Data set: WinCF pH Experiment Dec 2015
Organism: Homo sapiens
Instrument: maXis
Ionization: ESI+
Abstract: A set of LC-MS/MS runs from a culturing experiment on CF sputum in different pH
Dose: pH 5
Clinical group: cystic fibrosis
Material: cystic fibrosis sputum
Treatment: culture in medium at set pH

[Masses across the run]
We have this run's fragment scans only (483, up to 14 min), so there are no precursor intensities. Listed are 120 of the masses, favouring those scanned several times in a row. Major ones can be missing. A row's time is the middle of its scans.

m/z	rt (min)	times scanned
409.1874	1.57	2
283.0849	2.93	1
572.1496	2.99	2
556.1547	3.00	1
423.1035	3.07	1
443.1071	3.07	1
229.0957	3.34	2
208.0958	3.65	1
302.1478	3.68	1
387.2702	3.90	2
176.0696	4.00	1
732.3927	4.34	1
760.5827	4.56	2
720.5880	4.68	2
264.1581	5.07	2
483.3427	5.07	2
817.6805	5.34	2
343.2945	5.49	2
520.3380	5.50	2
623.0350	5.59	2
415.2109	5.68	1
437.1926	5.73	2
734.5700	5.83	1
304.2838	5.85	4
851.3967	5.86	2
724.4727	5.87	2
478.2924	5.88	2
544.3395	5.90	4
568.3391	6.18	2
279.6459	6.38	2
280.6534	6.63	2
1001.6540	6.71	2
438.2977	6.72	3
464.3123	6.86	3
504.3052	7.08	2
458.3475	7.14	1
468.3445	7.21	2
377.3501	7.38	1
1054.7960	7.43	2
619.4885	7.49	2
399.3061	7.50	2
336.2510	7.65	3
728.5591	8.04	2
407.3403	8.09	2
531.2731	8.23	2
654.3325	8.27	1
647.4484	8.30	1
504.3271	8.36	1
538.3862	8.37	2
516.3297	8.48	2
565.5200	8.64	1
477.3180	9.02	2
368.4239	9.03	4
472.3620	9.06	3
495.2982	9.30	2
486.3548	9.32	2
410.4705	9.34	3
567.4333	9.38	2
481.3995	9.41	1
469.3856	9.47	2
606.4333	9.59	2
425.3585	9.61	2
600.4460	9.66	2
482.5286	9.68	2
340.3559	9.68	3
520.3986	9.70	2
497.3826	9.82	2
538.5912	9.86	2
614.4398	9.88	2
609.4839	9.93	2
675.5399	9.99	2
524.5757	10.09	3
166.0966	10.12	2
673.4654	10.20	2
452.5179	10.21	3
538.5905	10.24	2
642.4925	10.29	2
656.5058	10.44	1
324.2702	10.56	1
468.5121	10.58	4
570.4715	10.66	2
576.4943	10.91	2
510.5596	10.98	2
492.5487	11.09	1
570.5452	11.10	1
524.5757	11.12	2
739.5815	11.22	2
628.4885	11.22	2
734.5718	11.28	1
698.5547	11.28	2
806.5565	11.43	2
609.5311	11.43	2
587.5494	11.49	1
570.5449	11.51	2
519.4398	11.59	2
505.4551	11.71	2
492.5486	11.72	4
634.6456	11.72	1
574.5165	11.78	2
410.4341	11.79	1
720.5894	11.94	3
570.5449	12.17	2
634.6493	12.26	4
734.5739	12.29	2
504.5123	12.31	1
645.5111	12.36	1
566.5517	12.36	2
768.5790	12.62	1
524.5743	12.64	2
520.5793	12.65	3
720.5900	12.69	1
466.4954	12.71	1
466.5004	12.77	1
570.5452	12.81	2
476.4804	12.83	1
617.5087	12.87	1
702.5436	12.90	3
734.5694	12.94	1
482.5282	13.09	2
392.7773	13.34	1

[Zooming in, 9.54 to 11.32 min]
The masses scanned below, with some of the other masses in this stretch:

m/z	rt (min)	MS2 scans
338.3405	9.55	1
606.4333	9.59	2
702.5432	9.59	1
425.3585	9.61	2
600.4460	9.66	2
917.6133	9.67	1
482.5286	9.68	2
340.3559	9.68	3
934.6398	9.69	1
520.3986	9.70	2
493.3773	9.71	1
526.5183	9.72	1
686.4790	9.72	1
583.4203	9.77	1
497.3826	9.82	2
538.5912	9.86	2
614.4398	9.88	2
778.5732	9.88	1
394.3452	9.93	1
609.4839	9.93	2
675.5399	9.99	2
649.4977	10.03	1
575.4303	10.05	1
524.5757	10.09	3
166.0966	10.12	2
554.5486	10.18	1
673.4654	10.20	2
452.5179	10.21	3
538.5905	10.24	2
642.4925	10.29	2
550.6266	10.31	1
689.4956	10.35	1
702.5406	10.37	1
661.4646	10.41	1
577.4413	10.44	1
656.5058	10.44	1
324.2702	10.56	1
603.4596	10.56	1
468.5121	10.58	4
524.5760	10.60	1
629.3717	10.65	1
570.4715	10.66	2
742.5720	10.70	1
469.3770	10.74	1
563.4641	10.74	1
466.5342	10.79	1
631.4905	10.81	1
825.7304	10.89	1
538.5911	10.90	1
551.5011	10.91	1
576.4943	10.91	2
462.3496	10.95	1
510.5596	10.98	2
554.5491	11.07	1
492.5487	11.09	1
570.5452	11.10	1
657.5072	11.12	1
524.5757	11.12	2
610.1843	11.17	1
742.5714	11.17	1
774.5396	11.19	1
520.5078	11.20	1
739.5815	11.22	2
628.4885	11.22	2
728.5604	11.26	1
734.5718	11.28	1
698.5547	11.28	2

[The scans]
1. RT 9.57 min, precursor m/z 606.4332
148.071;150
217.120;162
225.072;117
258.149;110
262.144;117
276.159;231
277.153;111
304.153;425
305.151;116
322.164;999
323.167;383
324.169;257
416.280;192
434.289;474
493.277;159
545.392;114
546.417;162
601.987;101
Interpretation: Formula candidates: C32H64NO7S+, score 0.22.

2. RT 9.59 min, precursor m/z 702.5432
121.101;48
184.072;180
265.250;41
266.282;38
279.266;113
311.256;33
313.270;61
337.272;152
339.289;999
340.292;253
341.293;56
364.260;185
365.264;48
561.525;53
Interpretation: Ion formula C39H77NO7P+; adduct and structure open. (p = 1.00) Class: Glycerophospholipids.

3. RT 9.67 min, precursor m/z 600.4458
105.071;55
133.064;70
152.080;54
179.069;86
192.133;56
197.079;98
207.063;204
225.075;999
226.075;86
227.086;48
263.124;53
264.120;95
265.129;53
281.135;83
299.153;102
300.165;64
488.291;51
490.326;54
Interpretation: Best ion formula, uncertain: C33H62NO8+. A better scan would help confirm this. (p = 0.73)

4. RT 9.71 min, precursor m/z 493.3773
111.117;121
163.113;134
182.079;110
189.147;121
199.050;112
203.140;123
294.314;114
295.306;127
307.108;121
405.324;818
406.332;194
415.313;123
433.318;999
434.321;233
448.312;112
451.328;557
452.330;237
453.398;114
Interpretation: By mass alone: 111.117 C8H15+.

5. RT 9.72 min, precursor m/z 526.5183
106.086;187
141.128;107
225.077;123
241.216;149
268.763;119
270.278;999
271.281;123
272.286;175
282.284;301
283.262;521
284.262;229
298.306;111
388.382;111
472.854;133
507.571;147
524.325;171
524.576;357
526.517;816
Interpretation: By mass alone: 141.128 C9H17O+, 106.086 C4H12NO2+.

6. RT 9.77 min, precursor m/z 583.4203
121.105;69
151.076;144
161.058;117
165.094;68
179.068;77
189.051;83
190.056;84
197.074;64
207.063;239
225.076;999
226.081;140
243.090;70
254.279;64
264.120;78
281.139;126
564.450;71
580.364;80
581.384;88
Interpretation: Best ion formula, uncertain: C33H59O8+. Another ion of the same compound would help confirm this. (p = 0.57)

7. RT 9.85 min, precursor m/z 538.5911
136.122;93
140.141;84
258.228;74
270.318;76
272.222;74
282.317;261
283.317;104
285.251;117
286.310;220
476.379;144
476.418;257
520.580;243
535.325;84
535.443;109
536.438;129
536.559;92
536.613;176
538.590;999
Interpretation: Mass differences fit H2O to 520.580. Best ion formula, uncertain: C36H76NO+.

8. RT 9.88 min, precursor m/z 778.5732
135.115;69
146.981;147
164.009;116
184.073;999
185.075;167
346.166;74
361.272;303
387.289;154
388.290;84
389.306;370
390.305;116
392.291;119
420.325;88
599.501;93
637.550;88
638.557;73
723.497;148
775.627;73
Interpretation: Ion formula C45H81NO7P+; adduct and structure open. (p = 0.96) Class: Glycerophospholipids.

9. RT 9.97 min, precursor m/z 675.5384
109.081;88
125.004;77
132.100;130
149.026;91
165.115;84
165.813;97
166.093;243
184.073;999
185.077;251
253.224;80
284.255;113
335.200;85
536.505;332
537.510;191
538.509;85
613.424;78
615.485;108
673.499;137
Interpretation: Lipid: SM 32:1;O2 (C37H75N2O6P, [M+H]+).

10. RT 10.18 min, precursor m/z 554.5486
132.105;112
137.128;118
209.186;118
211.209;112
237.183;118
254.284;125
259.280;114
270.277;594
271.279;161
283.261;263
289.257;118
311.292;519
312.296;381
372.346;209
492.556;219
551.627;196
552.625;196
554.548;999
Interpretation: Unknown.

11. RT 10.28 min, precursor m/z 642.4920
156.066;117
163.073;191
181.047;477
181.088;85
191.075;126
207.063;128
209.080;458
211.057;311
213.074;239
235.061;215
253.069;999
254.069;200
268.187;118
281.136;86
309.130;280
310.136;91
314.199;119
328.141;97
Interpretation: Likely formula C36H64O8 ([M+NH4]+, ion C36H68NO8+). (p = 0.76)

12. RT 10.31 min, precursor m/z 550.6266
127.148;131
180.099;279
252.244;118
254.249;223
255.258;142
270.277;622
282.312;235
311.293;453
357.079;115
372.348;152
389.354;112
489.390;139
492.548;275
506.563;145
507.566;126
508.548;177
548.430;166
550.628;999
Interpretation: Best ion formula, uncertain: C38H80N+. Much of the strong signal is not assigned to this ion.

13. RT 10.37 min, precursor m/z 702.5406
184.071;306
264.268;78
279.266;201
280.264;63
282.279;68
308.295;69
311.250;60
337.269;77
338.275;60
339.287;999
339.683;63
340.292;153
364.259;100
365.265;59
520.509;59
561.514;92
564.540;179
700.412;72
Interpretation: Ion formula C39H77NO7P+; adduct and structure open. (p = 0.99) Class: Glycerophospholipids.

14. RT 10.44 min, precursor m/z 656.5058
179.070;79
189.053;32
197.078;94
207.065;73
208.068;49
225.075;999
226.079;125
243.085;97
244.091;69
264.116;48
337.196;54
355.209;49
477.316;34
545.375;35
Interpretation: Best ion formula, uncertain: C37H70NO8+. The call may need more than this one scan. (p = 0.65)

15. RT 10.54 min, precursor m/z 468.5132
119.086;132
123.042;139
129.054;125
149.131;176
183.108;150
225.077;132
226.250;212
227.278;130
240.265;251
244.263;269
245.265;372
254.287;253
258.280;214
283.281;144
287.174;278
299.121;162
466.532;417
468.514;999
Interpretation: Best ion formula, uncertain: C31H66NO+. A better scan would help confirm this. Much of the strong signal is not assigned to this ion.

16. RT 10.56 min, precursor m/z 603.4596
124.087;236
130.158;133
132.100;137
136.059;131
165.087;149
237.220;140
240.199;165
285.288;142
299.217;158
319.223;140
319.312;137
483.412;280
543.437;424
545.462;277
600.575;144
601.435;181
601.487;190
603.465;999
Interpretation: By mass alone: 130.158 C8H20N+.

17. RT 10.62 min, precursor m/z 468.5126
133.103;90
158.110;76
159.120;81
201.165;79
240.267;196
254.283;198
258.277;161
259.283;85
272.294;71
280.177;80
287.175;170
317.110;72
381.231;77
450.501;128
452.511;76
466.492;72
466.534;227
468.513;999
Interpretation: Mass differences fit H2O to 450.501. Best ion formula, uncertain: C31H66NO+. A better scan would help confirm this.

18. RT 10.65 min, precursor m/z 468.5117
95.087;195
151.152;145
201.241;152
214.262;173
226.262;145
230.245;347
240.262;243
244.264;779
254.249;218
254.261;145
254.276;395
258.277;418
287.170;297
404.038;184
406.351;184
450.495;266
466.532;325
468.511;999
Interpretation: Best ion formula, uncertain: C31H66NO+. Much of the strong signal is not assigned to this ion.

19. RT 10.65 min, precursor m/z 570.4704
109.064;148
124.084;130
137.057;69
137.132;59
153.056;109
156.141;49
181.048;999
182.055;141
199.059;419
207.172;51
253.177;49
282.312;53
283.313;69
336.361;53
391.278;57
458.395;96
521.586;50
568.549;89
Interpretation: Best ion formula, uncertain: C33H64NO6+. (p = 0.83)

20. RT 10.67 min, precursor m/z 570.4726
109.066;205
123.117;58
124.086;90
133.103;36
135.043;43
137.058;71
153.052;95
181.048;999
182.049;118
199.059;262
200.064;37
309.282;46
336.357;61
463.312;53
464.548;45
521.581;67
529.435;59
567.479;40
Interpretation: Best ion formula, uncertain: C33H64NO6+. A better scan would help confirm this. (p = 0.82)

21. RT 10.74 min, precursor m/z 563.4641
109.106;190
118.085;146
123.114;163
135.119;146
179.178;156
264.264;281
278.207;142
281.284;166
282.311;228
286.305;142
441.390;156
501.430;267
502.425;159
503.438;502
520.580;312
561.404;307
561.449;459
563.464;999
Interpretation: Best ion formula, uncertain: C35H63O5+. Much of the strong signal is not assigned to this ion.

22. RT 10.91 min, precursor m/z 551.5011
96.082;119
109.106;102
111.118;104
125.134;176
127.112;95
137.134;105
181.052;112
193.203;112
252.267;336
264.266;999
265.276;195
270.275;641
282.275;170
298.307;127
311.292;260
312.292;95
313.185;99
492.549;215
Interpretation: By mass alone: 127.112 C8H15O+, 111.118 C8H15+.

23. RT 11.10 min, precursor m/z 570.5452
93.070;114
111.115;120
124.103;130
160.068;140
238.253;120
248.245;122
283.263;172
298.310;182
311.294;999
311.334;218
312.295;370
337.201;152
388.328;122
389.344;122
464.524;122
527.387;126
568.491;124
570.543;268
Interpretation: By mass alone: 111.115 C8H15+, 93.070 C7H9+.

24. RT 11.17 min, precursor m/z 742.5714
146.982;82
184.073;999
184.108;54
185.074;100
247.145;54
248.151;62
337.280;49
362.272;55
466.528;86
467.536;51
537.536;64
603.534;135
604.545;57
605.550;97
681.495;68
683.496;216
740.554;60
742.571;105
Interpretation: Mass differences fit C3H9N to 683.496. Likely formula C42H80NO7P ([M+H]+, ion C42H81NO7P+). (p = 0.84) Class: Glycerophospholipids.

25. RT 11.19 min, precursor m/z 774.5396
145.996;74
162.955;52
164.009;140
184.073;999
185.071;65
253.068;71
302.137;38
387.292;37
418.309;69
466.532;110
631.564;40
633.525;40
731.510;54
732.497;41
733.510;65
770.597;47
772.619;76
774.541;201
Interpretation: Best ion formula, uncertain: C45H77NO7P+. (p = 0.65) Class: Glycerophospholipids.

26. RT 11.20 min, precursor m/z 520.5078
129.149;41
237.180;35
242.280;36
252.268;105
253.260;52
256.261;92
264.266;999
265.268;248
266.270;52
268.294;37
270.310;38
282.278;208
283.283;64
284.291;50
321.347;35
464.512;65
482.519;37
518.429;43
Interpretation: Cer 18:1;O2/16:0, C34H67NO3, [M+H-H2O]+; ceramide by its class-specific fragments.

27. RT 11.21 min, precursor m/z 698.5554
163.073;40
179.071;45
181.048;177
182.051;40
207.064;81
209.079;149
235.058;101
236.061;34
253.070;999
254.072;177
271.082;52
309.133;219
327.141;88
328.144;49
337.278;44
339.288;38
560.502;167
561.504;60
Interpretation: Best ion formula, uncertain: C40H76NO8+. (p = 0.69)

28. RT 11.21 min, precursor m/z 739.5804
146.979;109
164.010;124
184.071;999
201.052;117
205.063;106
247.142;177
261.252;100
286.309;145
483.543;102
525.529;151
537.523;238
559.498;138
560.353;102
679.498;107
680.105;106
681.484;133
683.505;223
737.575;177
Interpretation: Unassigned.

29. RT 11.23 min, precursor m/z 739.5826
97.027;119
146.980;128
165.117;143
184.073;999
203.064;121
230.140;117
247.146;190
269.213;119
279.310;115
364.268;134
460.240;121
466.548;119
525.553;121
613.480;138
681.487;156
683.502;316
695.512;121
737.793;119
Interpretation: No confident match or formula.

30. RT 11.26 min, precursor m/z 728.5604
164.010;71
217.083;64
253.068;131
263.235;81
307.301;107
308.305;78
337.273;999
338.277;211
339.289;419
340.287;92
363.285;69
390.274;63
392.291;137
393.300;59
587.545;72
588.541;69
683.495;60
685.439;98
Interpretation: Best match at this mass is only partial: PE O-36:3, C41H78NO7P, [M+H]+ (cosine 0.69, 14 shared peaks).

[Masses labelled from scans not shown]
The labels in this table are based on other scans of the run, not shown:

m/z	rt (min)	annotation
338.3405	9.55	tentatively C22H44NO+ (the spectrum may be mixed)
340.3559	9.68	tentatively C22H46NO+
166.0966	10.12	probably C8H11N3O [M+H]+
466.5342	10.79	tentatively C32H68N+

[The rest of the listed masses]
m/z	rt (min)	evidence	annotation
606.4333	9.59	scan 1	not assigned
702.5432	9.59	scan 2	C39H77NO7P+
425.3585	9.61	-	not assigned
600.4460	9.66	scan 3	tentatively C33H62NO8+
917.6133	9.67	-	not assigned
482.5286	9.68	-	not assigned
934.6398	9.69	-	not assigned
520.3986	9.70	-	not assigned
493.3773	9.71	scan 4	not assigned
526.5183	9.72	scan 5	not assigned
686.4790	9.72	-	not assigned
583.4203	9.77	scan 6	tentatively C33H59O8+
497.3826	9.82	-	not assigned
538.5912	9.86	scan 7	tentatively C36H76NO+
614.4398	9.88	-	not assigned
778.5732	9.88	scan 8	C45H81NO7P+
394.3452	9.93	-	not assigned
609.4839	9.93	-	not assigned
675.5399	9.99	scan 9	SM 32:1;O2, C37H75N2O6P [M+H]+
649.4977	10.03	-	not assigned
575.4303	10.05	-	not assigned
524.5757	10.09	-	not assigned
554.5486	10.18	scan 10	not assigned
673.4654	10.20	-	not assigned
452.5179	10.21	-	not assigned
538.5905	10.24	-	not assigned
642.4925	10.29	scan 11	probably C36H64O8 [M+NH4]+
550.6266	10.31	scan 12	tentatively C38H80N+ (the spectrum may be mixed)
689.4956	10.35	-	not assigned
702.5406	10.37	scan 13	C39H77NO7P+
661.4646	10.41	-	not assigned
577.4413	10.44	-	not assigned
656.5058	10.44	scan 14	tentatively C37H70NO8+
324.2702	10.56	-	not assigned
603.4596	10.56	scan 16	not assigned
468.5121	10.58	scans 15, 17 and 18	tentatively C31H66NO+ (the spectrum may be mixed)
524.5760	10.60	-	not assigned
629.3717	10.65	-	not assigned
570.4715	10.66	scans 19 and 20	tentatively C33H64NO6+
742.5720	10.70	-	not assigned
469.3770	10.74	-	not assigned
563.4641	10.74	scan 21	tentatively C35H63O5+ (the spectrum may be mixed)
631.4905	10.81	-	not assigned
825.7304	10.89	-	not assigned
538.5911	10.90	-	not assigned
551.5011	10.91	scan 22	not assigned
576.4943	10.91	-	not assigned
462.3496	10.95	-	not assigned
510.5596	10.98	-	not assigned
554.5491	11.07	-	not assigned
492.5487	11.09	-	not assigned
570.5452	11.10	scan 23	not assigned
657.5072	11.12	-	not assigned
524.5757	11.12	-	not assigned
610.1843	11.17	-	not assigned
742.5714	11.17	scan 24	probably C42H80NO7P [M+H]+
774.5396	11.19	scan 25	tentatively C45H77NO7P+
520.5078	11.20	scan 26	Cer 18:1;O2/16:0, C34H67NO3 [M+H-H2O]+
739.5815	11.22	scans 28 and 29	not assigned
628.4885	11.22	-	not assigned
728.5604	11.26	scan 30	not assigned
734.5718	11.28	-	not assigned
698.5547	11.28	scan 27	tentatively C40H76NO8+